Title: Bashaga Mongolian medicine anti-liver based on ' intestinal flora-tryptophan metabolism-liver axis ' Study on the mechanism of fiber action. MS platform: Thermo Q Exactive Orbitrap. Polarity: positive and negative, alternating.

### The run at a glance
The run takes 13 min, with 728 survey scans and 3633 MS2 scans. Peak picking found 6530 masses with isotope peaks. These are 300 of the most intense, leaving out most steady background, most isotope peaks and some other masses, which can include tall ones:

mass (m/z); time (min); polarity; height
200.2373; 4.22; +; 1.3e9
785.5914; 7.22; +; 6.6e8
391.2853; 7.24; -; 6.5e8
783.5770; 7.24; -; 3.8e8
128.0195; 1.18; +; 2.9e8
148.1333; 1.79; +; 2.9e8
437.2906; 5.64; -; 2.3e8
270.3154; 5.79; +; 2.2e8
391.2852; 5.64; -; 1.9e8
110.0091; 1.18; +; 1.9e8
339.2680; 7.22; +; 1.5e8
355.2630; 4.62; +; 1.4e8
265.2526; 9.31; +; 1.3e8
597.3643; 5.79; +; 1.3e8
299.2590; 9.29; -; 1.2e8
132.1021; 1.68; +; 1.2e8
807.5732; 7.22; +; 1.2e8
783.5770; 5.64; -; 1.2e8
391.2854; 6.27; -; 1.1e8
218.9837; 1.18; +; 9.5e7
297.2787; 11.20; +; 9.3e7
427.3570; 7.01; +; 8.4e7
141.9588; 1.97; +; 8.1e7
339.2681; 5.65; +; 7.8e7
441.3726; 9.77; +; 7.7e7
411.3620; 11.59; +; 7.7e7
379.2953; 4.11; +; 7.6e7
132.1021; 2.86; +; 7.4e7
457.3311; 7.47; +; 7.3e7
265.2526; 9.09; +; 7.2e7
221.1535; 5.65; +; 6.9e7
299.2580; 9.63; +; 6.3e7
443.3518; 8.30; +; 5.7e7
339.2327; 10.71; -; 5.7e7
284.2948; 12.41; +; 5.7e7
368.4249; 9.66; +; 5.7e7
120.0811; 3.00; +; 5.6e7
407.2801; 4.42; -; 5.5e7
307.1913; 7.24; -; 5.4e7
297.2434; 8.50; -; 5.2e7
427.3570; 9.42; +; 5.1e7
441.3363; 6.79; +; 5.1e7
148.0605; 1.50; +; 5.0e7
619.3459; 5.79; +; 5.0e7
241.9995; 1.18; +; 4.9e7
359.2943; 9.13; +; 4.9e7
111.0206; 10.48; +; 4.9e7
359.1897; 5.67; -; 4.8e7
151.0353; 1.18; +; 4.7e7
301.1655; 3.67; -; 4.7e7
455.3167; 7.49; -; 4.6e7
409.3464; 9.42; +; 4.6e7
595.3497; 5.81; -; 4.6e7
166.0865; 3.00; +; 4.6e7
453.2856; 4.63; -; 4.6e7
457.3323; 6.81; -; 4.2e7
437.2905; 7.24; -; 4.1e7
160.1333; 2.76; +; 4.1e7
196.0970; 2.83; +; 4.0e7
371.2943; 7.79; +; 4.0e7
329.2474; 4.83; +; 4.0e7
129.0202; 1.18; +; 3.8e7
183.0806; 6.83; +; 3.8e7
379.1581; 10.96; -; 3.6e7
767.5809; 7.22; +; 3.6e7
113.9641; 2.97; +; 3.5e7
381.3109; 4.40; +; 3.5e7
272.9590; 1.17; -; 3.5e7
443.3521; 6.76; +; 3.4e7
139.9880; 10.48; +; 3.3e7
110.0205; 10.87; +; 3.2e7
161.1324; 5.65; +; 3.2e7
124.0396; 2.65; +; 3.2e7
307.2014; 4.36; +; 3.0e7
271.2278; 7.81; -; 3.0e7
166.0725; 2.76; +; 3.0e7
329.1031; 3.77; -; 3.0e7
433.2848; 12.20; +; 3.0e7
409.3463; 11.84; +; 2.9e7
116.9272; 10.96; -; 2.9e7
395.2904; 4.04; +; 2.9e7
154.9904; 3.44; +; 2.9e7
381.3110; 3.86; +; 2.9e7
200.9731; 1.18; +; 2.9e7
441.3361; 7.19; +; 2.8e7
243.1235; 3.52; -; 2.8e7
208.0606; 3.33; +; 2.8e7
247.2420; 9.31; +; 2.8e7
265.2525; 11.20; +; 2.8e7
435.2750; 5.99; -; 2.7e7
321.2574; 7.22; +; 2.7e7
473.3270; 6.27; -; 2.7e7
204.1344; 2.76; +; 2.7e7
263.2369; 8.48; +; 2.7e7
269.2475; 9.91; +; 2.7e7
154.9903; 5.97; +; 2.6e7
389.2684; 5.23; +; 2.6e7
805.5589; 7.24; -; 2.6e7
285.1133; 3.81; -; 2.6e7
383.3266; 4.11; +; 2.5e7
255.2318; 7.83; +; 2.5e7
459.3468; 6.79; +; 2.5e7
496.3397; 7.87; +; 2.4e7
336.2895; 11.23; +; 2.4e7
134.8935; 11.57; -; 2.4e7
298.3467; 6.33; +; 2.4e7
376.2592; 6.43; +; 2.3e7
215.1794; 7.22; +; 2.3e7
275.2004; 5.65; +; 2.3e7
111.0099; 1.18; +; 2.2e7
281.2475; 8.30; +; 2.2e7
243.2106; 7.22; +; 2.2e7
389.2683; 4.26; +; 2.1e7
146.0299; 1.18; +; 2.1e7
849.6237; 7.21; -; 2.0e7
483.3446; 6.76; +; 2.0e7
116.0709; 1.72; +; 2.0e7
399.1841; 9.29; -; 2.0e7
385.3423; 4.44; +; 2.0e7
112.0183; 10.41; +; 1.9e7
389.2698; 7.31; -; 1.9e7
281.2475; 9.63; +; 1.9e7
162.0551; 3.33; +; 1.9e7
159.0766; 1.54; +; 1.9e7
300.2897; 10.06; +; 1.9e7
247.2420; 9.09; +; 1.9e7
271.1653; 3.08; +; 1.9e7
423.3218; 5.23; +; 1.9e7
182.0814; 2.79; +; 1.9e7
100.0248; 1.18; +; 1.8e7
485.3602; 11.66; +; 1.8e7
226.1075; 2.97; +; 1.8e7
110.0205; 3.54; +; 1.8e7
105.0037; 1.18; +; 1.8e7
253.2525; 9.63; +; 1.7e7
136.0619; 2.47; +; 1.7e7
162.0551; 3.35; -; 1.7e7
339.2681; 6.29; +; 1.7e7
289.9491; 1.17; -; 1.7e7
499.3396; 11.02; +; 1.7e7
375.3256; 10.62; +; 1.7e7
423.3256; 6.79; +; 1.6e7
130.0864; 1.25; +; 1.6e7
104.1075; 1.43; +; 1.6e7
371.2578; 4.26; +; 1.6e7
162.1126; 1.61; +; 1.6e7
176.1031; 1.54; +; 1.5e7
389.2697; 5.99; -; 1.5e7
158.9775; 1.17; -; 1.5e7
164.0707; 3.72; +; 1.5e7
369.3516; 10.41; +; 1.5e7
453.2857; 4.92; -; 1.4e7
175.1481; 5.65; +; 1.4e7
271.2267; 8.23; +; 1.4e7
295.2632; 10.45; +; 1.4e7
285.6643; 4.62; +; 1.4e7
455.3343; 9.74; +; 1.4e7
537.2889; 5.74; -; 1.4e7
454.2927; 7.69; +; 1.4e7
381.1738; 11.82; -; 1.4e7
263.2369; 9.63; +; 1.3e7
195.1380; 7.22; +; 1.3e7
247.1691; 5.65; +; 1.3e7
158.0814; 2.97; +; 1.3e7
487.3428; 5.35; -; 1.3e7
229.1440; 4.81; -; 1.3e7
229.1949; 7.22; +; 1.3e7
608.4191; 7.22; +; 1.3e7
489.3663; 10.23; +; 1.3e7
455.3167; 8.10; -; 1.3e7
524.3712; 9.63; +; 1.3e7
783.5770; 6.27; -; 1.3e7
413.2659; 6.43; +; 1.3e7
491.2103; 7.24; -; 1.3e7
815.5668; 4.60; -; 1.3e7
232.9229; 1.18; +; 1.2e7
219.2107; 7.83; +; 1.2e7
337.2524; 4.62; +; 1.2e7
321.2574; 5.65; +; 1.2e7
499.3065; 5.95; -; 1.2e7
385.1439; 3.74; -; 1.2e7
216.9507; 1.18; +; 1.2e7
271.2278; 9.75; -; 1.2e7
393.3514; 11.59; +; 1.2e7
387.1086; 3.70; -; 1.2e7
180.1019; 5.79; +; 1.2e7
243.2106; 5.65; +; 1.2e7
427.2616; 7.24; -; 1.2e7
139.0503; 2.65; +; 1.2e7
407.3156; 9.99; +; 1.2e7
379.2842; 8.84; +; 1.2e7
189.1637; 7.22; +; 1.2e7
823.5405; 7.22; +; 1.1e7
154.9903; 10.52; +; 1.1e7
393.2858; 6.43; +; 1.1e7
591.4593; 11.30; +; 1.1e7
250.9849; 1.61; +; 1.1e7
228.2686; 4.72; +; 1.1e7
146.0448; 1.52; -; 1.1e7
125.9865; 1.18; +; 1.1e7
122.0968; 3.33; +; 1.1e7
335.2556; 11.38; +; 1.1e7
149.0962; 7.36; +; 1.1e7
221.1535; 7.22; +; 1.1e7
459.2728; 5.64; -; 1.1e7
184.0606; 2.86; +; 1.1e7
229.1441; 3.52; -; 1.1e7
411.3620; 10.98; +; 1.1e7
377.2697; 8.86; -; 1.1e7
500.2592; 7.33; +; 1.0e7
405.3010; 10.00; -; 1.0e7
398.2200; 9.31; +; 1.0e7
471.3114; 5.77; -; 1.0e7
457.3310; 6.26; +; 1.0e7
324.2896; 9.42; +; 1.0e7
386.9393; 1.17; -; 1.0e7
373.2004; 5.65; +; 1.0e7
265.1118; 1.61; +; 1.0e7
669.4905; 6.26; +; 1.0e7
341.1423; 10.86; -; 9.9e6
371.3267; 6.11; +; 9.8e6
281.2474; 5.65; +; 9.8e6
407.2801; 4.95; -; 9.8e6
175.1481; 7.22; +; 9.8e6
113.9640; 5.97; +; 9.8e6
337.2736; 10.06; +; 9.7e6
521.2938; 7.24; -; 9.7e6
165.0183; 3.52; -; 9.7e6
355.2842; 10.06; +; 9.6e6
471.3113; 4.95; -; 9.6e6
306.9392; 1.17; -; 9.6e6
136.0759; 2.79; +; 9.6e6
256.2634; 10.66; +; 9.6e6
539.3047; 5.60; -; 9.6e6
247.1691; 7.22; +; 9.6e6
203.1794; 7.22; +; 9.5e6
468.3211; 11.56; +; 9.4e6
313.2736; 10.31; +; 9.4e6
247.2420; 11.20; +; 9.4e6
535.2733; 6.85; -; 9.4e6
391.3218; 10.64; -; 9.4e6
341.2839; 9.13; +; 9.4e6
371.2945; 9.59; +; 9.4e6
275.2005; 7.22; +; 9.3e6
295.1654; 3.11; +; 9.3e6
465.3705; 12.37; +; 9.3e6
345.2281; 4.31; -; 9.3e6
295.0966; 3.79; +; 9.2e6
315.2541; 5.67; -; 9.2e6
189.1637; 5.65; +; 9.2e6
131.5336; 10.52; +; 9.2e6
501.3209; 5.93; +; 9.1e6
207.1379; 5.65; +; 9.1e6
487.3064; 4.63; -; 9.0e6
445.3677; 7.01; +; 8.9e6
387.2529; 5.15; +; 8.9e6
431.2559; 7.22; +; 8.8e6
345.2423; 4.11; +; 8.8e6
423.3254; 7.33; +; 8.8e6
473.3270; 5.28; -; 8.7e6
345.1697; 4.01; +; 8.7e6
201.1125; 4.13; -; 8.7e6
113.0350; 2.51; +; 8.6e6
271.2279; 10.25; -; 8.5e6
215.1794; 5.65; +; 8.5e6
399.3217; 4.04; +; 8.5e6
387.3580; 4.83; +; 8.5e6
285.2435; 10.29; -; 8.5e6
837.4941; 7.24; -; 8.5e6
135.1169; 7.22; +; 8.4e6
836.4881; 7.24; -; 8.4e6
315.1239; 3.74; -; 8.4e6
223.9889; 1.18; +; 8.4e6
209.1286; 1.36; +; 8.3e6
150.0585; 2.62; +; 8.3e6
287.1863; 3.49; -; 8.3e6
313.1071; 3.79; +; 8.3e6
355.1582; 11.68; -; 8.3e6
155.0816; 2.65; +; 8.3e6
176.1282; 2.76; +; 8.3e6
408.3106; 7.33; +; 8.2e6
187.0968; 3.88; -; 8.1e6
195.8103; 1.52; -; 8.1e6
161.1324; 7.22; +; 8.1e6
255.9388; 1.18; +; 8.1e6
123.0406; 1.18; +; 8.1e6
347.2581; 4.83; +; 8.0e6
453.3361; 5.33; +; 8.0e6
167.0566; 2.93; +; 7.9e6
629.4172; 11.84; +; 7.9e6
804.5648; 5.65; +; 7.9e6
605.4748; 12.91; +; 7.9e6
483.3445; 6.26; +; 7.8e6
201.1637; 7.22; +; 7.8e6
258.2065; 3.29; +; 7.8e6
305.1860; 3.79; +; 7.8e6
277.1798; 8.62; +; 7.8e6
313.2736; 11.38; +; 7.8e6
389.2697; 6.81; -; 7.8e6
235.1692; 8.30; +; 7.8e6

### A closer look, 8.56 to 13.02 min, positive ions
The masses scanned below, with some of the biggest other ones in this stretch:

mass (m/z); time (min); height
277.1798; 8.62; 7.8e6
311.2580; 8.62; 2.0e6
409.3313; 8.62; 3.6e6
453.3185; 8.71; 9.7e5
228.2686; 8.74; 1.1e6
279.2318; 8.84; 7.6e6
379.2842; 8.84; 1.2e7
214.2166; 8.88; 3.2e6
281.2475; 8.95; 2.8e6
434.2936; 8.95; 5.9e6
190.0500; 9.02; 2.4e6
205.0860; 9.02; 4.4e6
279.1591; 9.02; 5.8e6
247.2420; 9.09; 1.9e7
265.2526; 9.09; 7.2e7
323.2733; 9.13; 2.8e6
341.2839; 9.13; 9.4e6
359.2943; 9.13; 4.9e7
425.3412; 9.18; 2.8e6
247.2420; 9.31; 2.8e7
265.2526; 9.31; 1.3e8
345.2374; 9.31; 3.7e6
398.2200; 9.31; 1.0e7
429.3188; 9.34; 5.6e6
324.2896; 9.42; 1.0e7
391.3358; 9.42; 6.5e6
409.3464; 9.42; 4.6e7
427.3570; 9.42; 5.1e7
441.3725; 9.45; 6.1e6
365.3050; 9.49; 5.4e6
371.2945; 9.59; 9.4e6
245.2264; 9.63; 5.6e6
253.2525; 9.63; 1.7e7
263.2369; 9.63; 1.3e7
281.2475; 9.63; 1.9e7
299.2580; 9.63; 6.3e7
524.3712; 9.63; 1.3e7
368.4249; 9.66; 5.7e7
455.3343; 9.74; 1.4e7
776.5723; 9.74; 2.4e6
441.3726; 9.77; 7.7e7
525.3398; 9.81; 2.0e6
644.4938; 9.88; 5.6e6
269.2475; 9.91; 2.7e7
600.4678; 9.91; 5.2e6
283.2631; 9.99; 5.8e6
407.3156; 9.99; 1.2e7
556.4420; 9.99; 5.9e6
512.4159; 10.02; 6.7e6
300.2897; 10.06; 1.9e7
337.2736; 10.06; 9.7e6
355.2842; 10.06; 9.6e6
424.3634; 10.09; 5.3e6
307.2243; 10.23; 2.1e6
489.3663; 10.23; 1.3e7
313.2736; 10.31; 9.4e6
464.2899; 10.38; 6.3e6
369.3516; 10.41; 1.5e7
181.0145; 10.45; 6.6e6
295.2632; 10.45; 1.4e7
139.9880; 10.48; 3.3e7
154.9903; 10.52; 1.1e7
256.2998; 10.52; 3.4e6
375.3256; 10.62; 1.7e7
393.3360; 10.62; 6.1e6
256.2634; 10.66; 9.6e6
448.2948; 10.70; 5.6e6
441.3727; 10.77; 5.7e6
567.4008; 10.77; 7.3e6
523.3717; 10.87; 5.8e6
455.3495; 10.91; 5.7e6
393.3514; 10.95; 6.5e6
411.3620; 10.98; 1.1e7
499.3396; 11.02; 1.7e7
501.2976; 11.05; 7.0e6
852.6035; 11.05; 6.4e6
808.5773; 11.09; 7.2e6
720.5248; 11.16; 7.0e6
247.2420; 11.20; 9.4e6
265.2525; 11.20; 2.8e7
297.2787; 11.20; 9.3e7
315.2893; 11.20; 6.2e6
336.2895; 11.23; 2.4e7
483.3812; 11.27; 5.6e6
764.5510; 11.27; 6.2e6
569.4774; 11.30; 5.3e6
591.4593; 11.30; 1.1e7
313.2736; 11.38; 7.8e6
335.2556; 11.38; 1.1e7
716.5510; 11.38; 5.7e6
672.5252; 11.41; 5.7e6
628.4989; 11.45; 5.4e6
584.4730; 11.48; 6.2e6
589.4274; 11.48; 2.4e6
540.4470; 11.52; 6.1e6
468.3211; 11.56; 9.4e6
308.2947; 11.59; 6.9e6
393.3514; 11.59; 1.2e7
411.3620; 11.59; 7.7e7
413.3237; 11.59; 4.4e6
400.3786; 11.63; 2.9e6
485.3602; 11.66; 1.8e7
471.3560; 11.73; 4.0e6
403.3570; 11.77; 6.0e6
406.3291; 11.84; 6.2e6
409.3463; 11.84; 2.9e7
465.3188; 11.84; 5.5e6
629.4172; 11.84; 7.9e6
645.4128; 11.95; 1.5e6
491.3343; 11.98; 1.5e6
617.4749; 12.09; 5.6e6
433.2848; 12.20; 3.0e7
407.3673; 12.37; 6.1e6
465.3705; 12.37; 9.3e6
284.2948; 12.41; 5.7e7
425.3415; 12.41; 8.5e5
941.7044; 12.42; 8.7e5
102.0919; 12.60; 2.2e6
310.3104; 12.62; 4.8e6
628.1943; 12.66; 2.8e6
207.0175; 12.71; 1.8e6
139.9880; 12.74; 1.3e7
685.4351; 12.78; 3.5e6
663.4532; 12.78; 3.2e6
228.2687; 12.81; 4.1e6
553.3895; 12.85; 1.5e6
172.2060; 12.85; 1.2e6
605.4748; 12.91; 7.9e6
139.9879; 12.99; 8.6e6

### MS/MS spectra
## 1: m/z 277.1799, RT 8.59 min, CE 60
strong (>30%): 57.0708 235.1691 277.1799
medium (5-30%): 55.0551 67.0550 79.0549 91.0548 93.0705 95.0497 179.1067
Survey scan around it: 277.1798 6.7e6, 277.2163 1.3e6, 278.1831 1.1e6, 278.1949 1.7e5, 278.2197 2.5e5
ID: The ion is C17H25O3+.
Assigned peaks: 277.1799 precursor | 179.1067 C11H15O2+ | 95.0497 C6H7O+ | 93.0705 C7H9+ | 91.0548 C7H7+ | 79.0549 C6H7+ | 67.0550 C5H7+ | 57.0708 C4H9+ | 55.0551 C4H7+

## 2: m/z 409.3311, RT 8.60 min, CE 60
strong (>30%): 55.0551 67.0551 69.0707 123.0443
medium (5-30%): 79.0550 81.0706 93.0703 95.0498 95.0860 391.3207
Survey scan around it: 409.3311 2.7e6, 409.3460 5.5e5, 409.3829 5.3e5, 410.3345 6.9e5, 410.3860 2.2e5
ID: Ion C25H45O4+, likely [M+H]+ of C25H44O4; structure open. Likely class: Fatty Acyls.
Assigned peaks: 123.0443 C7H7O2+ | 95.0860 C7H11+ | 95.0498 C6H7O+ | 93.0703 C7H9+ | 81.0706 C6H9+ | 79.0550 C6H7+ | 69.0707 C5H9+ | 67.0551 C5H7+ | 55.0551 C4H7+

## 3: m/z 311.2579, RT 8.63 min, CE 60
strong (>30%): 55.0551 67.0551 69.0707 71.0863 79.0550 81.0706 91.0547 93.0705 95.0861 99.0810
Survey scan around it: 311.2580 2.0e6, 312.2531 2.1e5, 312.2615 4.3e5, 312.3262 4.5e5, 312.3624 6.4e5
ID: Tentatively the lipid FA 18:2;O methyl ester (C19H34O3, [M+H]+).
Assigned peaks: 99.0810 C6H11O+ | 95.0861 C7H11+ | 93.0705 C7H9+ | 91.0547 C7H7+ | 81.0706 C6H9+ | 79.0550 C6H7+ | 71.0863 C5H11+ | 69.0707 C5H9+ | 67.0551 C5H7+ | 55.0551 C4H7+

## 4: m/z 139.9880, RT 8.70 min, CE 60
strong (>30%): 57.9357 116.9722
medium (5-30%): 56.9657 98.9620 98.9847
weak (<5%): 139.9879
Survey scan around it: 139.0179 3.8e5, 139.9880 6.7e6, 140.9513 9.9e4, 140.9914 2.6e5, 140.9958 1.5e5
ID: Reads as inorganic or metal-containing ion.

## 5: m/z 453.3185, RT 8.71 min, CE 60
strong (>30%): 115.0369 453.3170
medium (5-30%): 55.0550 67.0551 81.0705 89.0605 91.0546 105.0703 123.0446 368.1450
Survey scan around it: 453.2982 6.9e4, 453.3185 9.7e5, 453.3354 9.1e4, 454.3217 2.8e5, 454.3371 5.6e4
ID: Fragments with one fitting formula: 123.0446 C7H7O2+, 105.0703 C8H9+, 91.0546 C7H7+, 89.0605 C4H9O2+, 81.0705 C6H9+. Possible markers: 91.0546 (benzyl or tropylium), 89.0605 (polyethylene glycol unit).

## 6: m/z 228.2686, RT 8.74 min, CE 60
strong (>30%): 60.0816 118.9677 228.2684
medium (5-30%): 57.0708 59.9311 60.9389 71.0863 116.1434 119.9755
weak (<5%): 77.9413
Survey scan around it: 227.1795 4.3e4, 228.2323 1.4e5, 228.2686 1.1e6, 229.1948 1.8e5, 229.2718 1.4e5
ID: Best ion formula, uncertain: C15H34N+. Likely class: Organonitrogen compounds.
Assigned peaks: 228.2684 precursor | 116.1434 C7H18N+ | 71.0863 C5H11+ | 60.0816 C3H10N+ | 57.0708 C4H9+

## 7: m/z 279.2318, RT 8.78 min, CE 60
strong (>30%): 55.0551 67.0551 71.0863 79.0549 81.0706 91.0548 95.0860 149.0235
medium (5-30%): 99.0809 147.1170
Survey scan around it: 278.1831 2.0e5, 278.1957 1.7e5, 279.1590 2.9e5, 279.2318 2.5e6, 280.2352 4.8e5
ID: Tentatively the lipid FA 18:2;O (C18H32O3, [M+H-H2O]+).
Assigned peaks: 147.1170 C11H15+ | 99.0809 C6H11O+ | 95.0860 C7H11+ | 91.0548 C7H7+ | 81.0706 C6H9+ | 79.0549 C6H7+ | 71.0863 C5H11+ | 67.0551 C5H7+ | 55.0551 C4H7+

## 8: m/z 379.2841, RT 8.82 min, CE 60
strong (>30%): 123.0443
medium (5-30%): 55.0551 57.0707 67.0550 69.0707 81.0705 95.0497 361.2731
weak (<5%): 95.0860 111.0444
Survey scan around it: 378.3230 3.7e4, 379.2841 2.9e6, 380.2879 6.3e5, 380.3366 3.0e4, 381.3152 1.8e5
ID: Ion C23H39O4+, likely [M+H]+ of C23H38O4; structure open.
Chance of each structure for C23H38O4 [M+H]+: 17-(3,5-dihydroxyphenyl)heptadecanoic acid, O=C(O)CCCCCCCCCCCCCCCCc1cc(O)cc(O)c1 (in silico), p=0.11 | other, p=0.89
Assigned peaks: 123.0443 C7H7O2+ | 111.0444 C6H7O2+ | 95.0497 C6H7O+ | 81.0705 C6H9+ | 69.0707 C5H9+ | 67.0550 C5H7+ | 57.0707 C4H9+ | 55.0551 C4H7+

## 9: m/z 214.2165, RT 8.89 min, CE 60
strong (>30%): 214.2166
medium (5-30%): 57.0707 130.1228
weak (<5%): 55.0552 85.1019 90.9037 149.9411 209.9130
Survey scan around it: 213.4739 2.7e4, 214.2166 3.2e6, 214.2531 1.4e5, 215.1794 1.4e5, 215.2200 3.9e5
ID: Ion C13H28NO+, likely [M+H]+ of C13H27NO; structure open.
Chance of each structure for C13H27NO [M+H]+: N-hexylheptanamide, CCCCCCNC(=O)CCCCCC, p=0.14 | other, p=0.86
Assigned peaks: 214.2166 precursor | 130.1228 C7H16NO+ | 85.1019 C6H13+ | 57.0707 C4H9+ | 55.0552 C4H7+

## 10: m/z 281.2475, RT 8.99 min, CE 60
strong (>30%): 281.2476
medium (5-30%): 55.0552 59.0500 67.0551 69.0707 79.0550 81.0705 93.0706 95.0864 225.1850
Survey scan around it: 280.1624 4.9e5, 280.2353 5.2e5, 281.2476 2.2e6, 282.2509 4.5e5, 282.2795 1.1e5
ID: Ion C18H33O2+, likely [M+H]+ of C18H32O2; structure open.
Assigned peaks: 281.2476 precursor | 225.1850 C14H25O2+ | 95.0864 C7H11+ | 93.0706 C7H9+ | 81.0705 C6H9+ | 79.0550 C6H7+ | 69.0707 C5H9+ | 67.0551 C5H7+ | 59.0500 C3H7O+ | 55.0552 C4H7+

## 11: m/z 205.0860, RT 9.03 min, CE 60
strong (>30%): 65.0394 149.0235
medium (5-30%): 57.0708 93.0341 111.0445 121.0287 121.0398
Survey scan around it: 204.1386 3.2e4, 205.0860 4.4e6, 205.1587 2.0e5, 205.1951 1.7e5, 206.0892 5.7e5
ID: Monobutyl phthalate, CCCCOC(=O)c1ccccc1C(=O)O or a close isomer (C12H14O4, [M+H-H2O]+). Likely class: Benzene and substituted derivatives.
Chance of each structure for C12H14O4 [M+H-H2O]+: Monobutyl phthalate, CCCCOC(=O)c1ccccc1C(=O)O, p=0.47 | other, p=0.53
Assigned peaks: 149.0235 C8H5O3+ | 121.0287 C7H5O2+ | 111.0445 C6H7O2+ | 93.0341 C6H5O+ | 65.0394 C5H5+ | 57.0708 C4H9+

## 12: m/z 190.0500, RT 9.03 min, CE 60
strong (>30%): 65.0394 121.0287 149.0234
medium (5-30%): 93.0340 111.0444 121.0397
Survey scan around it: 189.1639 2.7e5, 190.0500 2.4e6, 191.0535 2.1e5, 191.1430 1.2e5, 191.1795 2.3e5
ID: The ion is C10H8NO3+.
Assigned peaks: 149.0234 C8H5O3+ | 121.0287 C7H5O2+ | 93.0340 C6H5O+ | 65.0394 C5H5+

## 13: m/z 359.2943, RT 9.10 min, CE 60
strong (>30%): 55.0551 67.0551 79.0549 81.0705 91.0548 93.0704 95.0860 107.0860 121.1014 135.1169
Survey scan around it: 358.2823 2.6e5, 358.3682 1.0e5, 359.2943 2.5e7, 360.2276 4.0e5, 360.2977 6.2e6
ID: The ion is C24H39O2+.
Assigned peaks: 135.1169 C10H15+ | 121.1014 C9H13+ | 107.0860 C8H11+ | 95.0860 C7H11+ | 93.0704 C7H9+ | 91.0548 C7H7+ | 81.0705 C6H9+ | 79.0549 C6H7+ | 67.0551 C5H7+ | 55.0551 C4H7+

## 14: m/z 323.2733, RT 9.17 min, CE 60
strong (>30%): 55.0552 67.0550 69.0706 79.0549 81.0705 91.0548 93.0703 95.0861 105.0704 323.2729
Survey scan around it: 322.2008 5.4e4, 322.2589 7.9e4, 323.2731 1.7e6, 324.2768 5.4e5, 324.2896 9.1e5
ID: Ranked ion formulas (unconfirmed): C24H35+ 0.83. Under C24H35+: fragments: 105.0704 C8H9+, 95.0861 C7H11+, 93.0703 C7H9+, 91.0548 C7H7+, 81.0705 C6H9+, 79.0549 C6H7+, 69.0706 C5H9+, 67.0550 C5H7+, 55.0552 C4H7+.

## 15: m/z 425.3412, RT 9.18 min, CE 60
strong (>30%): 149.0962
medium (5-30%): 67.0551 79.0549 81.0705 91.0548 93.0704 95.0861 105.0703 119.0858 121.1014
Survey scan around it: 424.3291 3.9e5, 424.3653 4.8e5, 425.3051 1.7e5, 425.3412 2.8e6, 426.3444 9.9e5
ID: Tentatively alpha-Tocotrienol, CC(C)=CCCC(C)=CCCC(C)=CCCC1(C)CCc2c(C)c(O)c(C)c(C)c2O1 or a related isomer (C29H44O2, [M+H]+). Likely class: Prenol lipids.
Chance of each structure for C29H44O2 [M+H]+: alpha-Tocotrienol, CC(C)=CCCC(C)=CCCC(C)=CCCC1(C)CCc2c(C)c(O)c(C)c(C)c2O1, p=0.35 | CC(=CCCC(C)=CCCC(C)=CCCC1(C)CCc2c(C)cc(C)c(C)c2O1)CO (in silico), p=0.05 | other, p=0.60
Assigned peaks: 149.0962 C10H13O+ | 121.1014 C9H13+ | 119.0858 C9H11+ | 105.0703 C8H9+ | 95.0861 C7H11+ | 93.0704 C7H9+ | 91.0548 C7H7+ | 81.0705 C6H9+ | 79.0549 C6H7+ | 67.0551 C5H7+

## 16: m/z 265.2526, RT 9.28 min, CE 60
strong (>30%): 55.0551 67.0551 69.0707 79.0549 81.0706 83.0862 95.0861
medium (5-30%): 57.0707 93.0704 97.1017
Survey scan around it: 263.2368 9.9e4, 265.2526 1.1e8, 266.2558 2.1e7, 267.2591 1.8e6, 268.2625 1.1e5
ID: Ion C18H33O+, likely [M+H-H2O]+ of C18H34O2; structure open. Likely class: Fatty Acyls.
Assigned peaks: 97.1017 C7H13+ | 95.0861 C7H11+ | 93.0704 C7H9+ | 83.0862 C6H11+ | 81.0706 C6H9+ | 79.0549 C6H7+ | 69.0707 C5H9+ | 67.0551 C5H7+ | 57.0707 C4H9+ | 55.0551 C4H7+

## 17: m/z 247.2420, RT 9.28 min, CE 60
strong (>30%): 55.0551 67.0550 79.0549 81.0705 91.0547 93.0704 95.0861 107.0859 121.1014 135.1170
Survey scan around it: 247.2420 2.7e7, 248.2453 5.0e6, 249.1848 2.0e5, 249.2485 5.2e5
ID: Appears at about the same time as scan 16, and the two masses fit one molecule, C18H34O2, as [M+H-H2O]+ there and [M+H-2H2O]+ here. That would make the ion C18H31+.
Chance of each structure: octadeca-3,6,9,12-tetraene, CCC=CCC=CCC=CCC=CCCCCC as [M+H]+, p=0.19 | octadeca-7,9,12-trien-6-ol, CCCCCC=CCC=CC=CC(O)CCCCC as [M+H-H2O]+, p=0.07 | other, p=0.74
Assigned peaks: 135.1170 C10H15+ | 121.1014 C9H13+ | 107.0859 C8H11+ | 95.0861 C7H11+ | 93.0704 C7H9+ | 91.0547 C7H7+ | 81.0705 C6H9+ | 79.0549 C6H7+ | 67.0550 C5H7+ | 55.0551 C4H7+

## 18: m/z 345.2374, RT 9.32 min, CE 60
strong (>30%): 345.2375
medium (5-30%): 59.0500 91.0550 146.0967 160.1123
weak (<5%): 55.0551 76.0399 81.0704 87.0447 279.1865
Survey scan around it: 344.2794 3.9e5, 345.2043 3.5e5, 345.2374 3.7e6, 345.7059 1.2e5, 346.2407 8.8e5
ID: Fragments with one fitting formula: 146.0967 C10H12N+, 91.0550 C7H7+, 87.0447 C4H7O2+, 81.0704 C6H9+, 76.0399 C2H6NO2+. Possible markers: 91.0550 (benzyl or tropylium).

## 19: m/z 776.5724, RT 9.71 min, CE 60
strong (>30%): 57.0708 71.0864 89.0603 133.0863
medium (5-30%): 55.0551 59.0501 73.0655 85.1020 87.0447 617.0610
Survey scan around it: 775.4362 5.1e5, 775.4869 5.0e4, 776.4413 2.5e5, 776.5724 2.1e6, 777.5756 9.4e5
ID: Ion C38H82NO14+, likely [M+NH4]+ of C38H78O14; structure open. Likely class: Organooxygen compounds.
Chance of each structure for C38H78O14 [M+NH4]+: CCCCCCCCCCCCOCCOCCOCCOCCOCCOCCOCCOCCOCCOCCOCCOCCOCCO, p=0.47 | other, p=0.53
Assigned peaks: 133.0863 C6H13O3+ | 89.0603 C4H9O2+ | 87.0447 C4H7O2+ | 85.1020 C6H13+ | 73.0655 C4H9O+ | 71.0864 C5H11+ | 59.0501 C3H7O+ | 57.0708 C4H9+ | 55.0551 C4H7+

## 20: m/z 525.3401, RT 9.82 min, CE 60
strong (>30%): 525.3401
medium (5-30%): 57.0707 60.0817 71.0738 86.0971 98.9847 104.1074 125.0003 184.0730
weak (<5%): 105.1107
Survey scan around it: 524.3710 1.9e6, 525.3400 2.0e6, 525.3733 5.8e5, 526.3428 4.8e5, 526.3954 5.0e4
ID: Ranked ion formulas (unconfirmed): C23H50N4O7P+ 0.29. Fragments with one fitting formula: 104.1074 C5H14NO+, 86.0971 C5H12N+. Possible markers: 104.1074 (choline).

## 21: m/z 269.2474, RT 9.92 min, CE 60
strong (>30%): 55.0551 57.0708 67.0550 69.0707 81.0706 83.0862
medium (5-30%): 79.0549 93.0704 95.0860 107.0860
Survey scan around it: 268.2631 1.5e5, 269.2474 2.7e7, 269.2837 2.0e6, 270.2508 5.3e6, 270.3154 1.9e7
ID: Ion C17H33O2+, likely [M+H]+ of C17H32O2; structure open.
Assigned peaks: 107.0860 C8H11+ | 95.0860 C7H11+ | 93.0704 C7H9+ | 83.0862 C6H11+ | 81.0706 C6H9+ | 79.0549 C6H7+ | 69.0707 C5H9+ | 67.0550 C5H7+ | 57.0708 C4H9+ | 55.0551 C4H7+

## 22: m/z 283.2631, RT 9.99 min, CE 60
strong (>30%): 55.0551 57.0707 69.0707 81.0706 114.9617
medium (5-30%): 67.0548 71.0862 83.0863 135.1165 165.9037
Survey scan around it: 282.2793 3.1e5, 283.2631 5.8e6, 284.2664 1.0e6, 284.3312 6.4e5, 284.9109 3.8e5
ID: Probably FA 18:1, C18H34O2, as [M+H]+.
Assigned peaks: 83.0863 C6H11+ | 81.0706 C6H9+ | 71.0862 C5H11+ | 69.0707 C5H9+ | 67.0548 C5H7+ | 57.0707 C4H9+ | 55.0551 C4H7+

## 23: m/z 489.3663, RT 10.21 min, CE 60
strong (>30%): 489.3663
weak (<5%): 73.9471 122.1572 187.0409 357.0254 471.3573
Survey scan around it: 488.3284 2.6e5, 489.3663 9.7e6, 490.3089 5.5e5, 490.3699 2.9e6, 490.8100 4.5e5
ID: Best ion formula, uncertain: C27H50N2NaO4+.

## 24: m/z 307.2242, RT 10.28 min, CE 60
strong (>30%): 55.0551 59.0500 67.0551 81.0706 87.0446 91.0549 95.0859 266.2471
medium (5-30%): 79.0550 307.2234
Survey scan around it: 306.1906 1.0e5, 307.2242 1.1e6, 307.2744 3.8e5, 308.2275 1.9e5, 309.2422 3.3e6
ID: Fragments with one fitting formula: 95.0859 C7H11+, 91.0549 C7H7+, 87.0446 C4H7O2+, 81.0706 C6H9+, 79.0550 C6H7+. Possible markers: 91.0549 (benzyl or tropylium).

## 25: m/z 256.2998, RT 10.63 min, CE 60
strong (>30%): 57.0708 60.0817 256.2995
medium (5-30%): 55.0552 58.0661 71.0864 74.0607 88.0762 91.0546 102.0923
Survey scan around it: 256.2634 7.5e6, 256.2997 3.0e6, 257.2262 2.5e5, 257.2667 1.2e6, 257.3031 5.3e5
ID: Unassigned. The spectrum may be mixed.

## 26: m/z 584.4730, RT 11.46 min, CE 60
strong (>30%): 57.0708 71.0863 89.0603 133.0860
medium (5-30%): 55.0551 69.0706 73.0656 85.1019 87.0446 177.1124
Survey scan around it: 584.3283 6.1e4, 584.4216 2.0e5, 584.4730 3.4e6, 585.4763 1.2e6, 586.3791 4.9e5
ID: Tentatively CCCCCCCCCCCCCCOCCOCCOCCOCCOCCOCCOCCOCCO or a related isomer (C30H62O9, [M+NH4]+). Likely class: Organooxygen compounds.
Assigned peaks: 177.1124 C8H17O4+ | 133.0860 C6H13O3+ | 89.0603 C4H9O2+ | 87.0446 C4H7O2+ | 85.1019 C6H13+ | 73.0656 C4H9O+ | 71.0863 C5H11+ | 69.0706 C5H9+ | 57.0708 C4H9+ | 55.0551 C4H7+

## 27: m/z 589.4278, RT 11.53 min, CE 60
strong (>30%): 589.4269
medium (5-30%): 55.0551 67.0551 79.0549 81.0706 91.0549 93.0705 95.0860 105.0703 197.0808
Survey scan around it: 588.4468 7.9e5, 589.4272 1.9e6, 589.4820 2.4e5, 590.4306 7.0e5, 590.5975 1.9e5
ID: Comes out with scan 26, and together they fit one molecule, C30H62O9, as [M+NH4]+ there and [M+Na]+ here. From this scan alone: Fragments with one fitting formula: 105.0703 C8H9+, 95.0860 C7H11+, 93.0705 C7H9+, 91.0549 C7H7+, 81.0706 C6H9+, 79.0549 C6H7+. Possible markers: 91.0549 (benzyl or tropylium).

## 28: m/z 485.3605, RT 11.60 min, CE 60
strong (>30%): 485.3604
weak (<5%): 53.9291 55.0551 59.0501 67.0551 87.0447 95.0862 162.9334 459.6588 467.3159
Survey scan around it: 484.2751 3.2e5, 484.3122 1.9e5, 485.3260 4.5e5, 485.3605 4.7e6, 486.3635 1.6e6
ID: Fragments with one fitting formula: 95.0862 C7H11+, 87.0447 C4H7O2+.

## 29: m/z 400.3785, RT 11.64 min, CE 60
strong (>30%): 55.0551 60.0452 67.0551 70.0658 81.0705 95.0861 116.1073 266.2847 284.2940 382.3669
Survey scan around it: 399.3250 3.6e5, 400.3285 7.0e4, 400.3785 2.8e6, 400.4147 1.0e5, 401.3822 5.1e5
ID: Probably Cer 24:0;O2, C24H49NO3, as [M+H]+.
Assigned peaks: 266.2847 C18H36N+ | 116.1073 C6H14NO+ | 95.0861 C7H11+ | 81.0705 C6H9+ | 70.0658 C4H8N+ | 67.0551 C5H7+ | 60.0452 C2H6NO+ | 55.0551 C4H7+

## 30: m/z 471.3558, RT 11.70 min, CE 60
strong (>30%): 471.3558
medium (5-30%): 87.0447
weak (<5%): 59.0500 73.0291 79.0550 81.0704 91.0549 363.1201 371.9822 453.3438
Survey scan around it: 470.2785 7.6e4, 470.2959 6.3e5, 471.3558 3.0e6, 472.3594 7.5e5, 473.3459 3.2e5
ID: Fragments with one fitting formula: 91.0549 C7H7+, 87.0447 C4H7O2+, 81.0704 C6H9+, 79.0550 C6H7+, 73.0291 C3H5O2+. Possible markers: 91.0549 (benzyl or tropylium).

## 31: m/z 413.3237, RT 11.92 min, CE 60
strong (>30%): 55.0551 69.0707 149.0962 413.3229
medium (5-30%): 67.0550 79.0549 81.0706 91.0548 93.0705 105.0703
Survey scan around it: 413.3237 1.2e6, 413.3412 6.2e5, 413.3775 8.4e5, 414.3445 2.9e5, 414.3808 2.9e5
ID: Fragments with one fitting formula: 105.0703 C8H9+, 93.0705 C7H9+, 91.0548 C7H7+, 81.0706 C6H9+, 79.0549 C6H7+, 67.0550 C5H7+. Possible markers: 91.0548 (benzyl or tropylium). The spectrum may be mixed.

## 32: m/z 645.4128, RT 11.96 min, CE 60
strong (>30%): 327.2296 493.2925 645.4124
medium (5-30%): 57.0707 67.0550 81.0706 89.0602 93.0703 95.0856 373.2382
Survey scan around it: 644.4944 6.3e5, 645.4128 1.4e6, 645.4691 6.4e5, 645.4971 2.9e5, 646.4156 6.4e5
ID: Fragments with one fitting formula: 95.0856 C7H11+, 93.0703 C7H9+, 89.0602 C4H9O2+, 81.0706 C6H9+, 67.0550 C5H7+. Possible markers: 89.0602 (polyethylene glycol unit).

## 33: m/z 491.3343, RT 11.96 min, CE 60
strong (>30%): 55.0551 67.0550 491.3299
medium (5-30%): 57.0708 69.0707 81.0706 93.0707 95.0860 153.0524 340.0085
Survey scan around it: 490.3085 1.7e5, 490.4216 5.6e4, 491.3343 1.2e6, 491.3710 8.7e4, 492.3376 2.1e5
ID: Fragments with one fitting formula: 95.0860 C7H11+, 93.0707 C7H9+, 81.0706 C6H9+.

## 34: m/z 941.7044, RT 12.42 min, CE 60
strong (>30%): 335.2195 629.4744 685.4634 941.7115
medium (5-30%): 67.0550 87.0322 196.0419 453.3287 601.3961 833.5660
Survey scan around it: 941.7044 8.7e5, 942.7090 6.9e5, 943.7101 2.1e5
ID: Best ion formula, uncertain: C55H98NaO10+. This spectrum alone may not be enough to confirm it.

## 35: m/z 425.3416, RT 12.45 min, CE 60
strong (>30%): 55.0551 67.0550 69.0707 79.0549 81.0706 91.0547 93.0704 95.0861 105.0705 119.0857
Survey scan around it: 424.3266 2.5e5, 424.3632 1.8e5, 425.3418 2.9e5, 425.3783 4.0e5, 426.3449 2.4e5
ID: Fragments with one fitting formula: 119.0857 C9H11+, 105.0705 C8H9+, 95.0861 C7H11+, 93.0704 C7H9+, 91.0547 C7H7+, 81.0706 C6H9+, 79.0549 C6H7+. Possible markers: 91.0547 (benzyl or tropylium). The spectrum may be mixed.

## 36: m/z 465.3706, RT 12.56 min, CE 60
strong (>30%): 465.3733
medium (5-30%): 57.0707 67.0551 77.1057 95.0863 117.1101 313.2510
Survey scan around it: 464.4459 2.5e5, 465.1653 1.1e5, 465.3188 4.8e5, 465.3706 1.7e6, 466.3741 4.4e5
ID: Best ion formula, uncertain: C30H50NaO2+. A better scan would help confirm this.
Assigned peaks: 465.3733 precursor | 313.2510 C20H34NaO+ | 95.0863 C7H11+ | 67.0551 C5H7+ | 57.0707 C4H9+

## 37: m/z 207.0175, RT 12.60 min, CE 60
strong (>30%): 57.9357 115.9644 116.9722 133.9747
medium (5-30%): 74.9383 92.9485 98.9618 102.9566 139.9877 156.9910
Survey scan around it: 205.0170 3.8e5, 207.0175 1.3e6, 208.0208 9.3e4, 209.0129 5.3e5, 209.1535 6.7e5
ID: Reads as inorganic or metal-containing ion.

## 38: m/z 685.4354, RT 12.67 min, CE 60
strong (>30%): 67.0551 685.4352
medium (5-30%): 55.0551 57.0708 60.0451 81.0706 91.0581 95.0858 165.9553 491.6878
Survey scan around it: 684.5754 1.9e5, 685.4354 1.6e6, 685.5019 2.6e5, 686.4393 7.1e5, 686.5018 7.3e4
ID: The ion is C42H63NaO4P+. Another ion of the same compound would help confirm this.

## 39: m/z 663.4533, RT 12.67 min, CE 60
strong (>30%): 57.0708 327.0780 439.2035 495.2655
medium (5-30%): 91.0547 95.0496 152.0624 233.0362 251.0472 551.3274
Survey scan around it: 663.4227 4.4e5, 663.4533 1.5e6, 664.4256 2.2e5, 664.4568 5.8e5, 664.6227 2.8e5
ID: Fragments with one fitting formula: 95.0496 C6H7O+, 91.0547 C7H7+. Possible markers: 91.0547 (benzyl or tropylium).

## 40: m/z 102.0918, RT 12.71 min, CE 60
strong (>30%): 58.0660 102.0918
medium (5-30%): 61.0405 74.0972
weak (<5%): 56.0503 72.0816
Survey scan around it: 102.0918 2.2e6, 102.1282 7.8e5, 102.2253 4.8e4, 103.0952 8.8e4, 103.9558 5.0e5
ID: Neutral losses: CO to 74.0972. Fragments with one fitting formula: 74.0972 C4H12N+, 72.0816 C4H10N+.

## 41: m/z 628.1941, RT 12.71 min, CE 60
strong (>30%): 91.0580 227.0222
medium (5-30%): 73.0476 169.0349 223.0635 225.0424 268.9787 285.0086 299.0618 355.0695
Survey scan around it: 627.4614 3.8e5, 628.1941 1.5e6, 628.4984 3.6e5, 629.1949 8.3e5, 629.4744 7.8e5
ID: Reads as siloxane background ion.

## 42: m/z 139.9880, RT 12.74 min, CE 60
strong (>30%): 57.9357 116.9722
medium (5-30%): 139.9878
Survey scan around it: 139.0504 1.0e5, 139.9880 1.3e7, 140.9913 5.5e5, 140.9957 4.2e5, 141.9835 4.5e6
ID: Reads as inorganic or metal-containing ion.

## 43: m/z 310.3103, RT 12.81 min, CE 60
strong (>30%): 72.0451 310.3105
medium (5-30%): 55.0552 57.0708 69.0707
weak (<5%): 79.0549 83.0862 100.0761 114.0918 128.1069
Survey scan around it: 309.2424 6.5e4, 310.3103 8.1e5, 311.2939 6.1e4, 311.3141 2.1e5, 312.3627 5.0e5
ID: Probably FA 18:1 amide of dimethylamine, C20H39NO, as [M+H]+.
Assigned peaks: 310.3105 precursor | 128.1069 C7H14NO+ | 114.0918 C6H12NO+ | 100.0761 C5H10NO+ | 79.0549 C6H7+ | 72.0451 C3H6NO+ | 69.0707 C5H9+ | 57.0708 C4H9+ | 55.0552 C4H7+

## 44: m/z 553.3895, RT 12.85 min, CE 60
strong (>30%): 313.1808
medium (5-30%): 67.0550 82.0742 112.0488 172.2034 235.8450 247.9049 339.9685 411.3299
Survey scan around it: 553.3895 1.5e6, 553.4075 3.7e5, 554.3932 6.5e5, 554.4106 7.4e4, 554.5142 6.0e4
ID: Fragments with one fitting formula: 67.0550 C5H7+.

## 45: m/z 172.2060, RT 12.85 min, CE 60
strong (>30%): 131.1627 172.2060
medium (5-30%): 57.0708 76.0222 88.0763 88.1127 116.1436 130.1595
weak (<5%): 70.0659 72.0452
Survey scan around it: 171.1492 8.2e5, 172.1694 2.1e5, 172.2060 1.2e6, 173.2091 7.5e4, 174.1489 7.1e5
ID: Ion C11H26N+, likely [M+H]+ of C11H25N; structure open. Likely class: Organonitrogen compounds.
Chance of each structure for C11H25N [M+H]+: Iproheptine, CC(C)CCCC(C)NC(C)C, p=0.40 | 3-methyl-N-pentan-2-ylpentan-2-amine, CCCC(C)NC(C)C(C)CC, p=0.05 | undecan-1-amine, CCCCCCCCCCCN, p=0.03 | other, p=0.52
Assigned peaks: 172.2060 precursor | 130.1595 C8H20N+ | 116.1436 C7H18N+ | 88.1127 C5H14N+ | 57.0708 C4H9+

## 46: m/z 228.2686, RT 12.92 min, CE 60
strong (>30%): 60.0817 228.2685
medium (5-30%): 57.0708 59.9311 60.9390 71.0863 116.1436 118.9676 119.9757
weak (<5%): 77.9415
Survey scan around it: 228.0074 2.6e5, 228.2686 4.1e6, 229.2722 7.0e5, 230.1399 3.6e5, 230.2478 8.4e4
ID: Best ion formula, uncertain: C15H34N+. Likely class: Organonitrogen compounds.
Assigned peaks: 228.2685 precursor | 116.1436 C7H18N+ | 71.0863 C5H11+ | 60.0817 C3H10N+ | 57.0708 C4H9+

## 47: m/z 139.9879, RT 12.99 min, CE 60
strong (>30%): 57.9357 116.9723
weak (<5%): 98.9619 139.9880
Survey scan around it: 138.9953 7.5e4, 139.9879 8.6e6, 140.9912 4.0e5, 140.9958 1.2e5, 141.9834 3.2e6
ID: Reads as inorganic or metal-containing ion.

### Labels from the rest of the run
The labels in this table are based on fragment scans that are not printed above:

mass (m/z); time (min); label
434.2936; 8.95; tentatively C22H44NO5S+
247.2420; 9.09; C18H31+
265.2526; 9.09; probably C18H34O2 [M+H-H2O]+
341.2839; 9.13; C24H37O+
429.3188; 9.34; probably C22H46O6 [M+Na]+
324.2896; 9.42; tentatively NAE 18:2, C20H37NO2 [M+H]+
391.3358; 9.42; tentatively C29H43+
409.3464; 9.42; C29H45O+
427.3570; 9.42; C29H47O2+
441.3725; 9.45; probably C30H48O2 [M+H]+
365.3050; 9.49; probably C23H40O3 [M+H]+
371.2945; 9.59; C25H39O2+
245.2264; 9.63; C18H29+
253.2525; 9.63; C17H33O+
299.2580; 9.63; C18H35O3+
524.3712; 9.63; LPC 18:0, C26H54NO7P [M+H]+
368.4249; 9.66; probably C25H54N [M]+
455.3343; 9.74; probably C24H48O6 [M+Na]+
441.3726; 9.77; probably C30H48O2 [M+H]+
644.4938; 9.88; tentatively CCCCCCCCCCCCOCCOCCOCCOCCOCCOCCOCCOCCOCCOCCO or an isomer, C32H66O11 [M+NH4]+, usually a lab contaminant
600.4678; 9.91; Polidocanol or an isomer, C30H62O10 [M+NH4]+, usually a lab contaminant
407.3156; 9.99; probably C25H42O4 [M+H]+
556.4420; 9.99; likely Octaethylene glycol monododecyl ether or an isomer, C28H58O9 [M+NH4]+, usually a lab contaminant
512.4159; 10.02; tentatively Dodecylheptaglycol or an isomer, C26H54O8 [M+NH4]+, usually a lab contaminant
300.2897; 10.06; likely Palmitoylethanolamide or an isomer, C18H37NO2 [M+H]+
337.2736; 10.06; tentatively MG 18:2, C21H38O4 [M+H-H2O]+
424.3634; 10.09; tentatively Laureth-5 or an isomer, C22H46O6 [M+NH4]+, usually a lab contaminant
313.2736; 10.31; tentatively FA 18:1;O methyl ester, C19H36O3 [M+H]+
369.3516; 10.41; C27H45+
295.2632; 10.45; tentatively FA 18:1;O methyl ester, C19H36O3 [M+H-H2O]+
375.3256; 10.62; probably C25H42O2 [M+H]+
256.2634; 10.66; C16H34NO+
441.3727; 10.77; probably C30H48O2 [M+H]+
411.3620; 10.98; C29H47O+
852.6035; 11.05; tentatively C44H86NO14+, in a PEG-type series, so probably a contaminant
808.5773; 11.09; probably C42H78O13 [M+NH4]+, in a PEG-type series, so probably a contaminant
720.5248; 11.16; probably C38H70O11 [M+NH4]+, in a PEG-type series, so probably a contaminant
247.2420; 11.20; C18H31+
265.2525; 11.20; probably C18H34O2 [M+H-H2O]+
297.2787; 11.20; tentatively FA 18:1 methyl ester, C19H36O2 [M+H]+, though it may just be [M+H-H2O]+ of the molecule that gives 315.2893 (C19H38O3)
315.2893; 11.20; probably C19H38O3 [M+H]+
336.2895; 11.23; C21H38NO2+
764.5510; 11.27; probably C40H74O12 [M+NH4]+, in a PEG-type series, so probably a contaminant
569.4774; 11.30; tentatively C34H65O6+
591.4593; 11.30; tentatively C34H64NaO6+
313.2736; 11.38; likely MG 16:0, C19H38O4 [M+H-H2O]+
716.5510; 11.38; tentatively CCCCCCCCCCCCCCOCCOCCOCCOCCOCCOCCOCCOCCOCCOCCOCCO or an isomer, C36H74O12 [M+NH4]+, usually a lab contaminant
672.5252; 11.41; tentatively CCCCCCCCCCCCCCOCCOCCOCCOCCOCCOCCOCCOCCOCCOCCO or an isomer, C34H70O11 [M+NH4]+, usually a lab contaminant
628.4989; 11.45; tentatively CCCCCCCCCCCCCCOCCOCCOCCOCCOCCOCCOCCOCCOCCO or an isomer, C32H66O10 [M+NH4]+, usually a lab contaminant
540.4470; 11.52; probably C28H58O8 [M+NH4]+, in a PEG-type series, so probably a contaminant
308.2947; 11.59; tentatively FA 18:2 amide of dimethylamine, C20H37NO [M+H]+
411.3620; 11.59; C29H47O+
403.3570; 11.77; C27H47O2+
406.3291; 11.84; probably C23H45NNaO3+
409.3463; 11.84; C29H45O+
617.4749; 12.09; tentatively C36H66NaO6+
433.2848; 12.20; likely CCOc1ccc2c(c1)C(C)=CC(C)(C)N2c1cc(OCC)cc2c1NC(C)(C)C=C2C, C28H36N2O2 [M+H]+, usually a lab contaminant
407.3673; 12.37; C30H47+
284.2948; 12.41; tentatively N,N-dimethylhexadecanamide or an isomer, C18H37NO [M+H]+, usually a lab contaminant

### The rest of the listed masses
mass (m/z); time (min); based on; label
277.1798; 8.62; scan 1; C17H25O3+
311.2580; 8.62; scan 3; tentatively FA 18:2;O methyl ester, C19H34O3 [M+H]+
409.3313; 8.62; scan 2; probably C25H44O4 [M+H]+
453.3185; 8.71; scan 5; not assigned
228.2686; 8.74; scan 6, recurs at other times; tentatively C15H34N+ (perhaps background, or a peak's tail)
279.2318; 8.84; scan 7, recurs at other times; tentatively FA 18:2;O, C18H32O3 [M+H-H2O]+ (perhaps background, or a peak's tail)
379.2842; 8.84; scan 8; probably C23H38O4 [M+H]+
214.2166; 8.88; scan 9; probably C13H27NO [M+H]+
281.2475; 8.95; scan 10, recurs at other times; probably C18H32O2 [M+H]+ (perhaps background, or a peak's tail)
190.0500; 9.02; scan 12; C10H8NO3+
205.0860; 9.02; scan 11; Monobutyl phthalate or an isomer, C12H14O4 [M+H-H2O]+, usually a lab contaminant
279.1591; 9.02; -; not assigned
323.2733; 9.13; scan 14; not assigned
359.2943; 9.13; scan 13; C24H39O2+
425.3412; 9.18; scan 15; tentatively alpha-Tocotrienol or an isomer, C29H44O2 [M+H]+
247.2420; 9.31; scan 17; C18H31+
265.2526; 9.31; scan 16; probably C18H34O2 [M+H-H2O]+
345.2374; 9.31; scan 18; not assigned
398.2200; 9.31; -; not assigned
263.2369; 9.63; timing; probably [M+H-2H2O]+ of the molecule that gives 299.2580 (C18H34O3)
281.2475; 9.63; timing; probably [M+H-H2O]+ of the molecule that gives 299.2580 (C18H34O3)
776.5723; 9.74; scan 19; probably C38H78O14 [M+NH4]+, in a PEG-type series, so probably a contaminant
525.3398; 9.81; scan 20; not assigned
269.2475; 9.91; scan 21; probably C17H32O2 [M+H]+
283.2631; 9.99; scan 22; likely FA 18:1, C18H34O2 [M+H]+
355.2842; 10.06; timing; probably [M+H]+ of the molecule that gives 337.2736 (tentatively MG 18:2)
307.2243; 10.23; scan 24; not assigned
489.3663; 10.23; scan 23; tentatively C27H50N2NaO4+
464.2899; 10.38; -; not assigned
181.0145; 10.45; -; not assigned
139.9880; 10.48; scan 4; probably an inorganic or metal-containing ion
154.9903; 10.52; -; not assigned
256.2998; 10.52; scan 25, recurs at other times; not assigned (perhaps background, or a peak's tail)
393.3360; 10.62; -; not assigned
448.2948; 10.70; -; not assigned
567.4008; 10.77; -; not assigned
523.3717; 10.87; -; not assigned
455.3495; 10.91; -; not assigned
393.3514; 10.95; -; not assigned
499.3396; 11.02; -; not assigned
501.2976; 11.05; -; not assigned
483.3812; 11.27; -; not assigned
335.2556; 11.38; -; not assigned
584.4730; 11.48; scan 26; tentatively CCCCCCCCCCCCCCOCCOCCOCCOCCOCCOCCOCCOCCO or an isomer, C30H62O9 [M+NH4]+, usually a lab contaminant
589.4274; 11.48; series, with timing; probably [M+Na]+ of the molecule that gives 584.4730 (tentatively CCCCCCCCCCCCCCOCCOCCOCCOCCOCCOCCOCCOCCO or an isomer), usually a lab contaminant
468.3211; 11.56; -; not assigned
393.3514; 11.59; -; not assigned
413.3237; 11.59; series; probably a PEG-type polymer or detergent, one of a series with steps of C2H4O
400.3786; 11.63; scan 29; likely Cer 24:0;O2, C24H49NO3 [M+H]+
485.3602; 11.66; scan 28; not assigned
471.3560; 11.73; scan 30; not assigned
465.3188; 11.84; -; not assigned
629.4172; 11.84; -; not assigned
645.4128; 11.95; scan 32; not assigned
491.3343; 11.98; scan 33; not assigned
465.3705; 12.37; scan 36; tentatively C30H50NaO2+
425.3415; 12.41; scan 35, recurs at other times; not assigned (perhaps background, or a peak's tail)
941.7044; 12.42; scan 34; tentatively C55H98NaO10+
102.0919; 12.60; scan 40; not assigned
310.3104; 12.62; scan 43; likely FA 18:1 amide of dimethylamine, C20H39NO [M+H]+, usually a lab contaminant
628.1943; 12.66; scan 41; probably a siloxane background ion
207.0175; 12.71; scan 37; probably an inorganic or metal-containing ion
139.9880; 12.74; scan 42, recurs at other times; probably an inorganic or metal-containing ion (perhaps background, or a peak's tail)
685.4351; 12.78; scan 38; probably C42H63NaO4P+
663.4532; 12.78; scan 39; not assigned
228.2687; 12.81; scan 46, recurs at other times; tentatively C15H34N+ (perhaps background, or a peak's tail)
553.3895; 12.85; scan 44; not assigned
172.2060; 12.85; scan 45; probably C11H25N [M+H]+
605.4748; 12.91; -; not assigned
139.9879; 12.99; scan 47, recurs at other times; probably an inorganic or metal-containing ion (perhaps background, or a peak's tail)

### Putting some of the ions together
- At 9.63 min, 3 masses probably come from one molecule, C18H34O3: 299.2580 [M+H]+, 281.2475 [M+H-H2O]+ and 263.2369 [M+H-2H2O]+.
- At 10.06 min, 2 masses probably come from one molecule, tentatively MG 18:2 (C21H38O4): 337.2736 [M+H-H2O]+ and 355.2842 [M+H]+.
- At 11.48 min, 2 masses probably come from one molecule, tentatively CCCCCCCCCCCCCCOCCOCCOCCOCCOCCOCCOCCOCCO or an isomer (C30H62O9), usually a lab contaminant: 584.4730 [M+NH4]+ and 589.4274 [M+Na]+.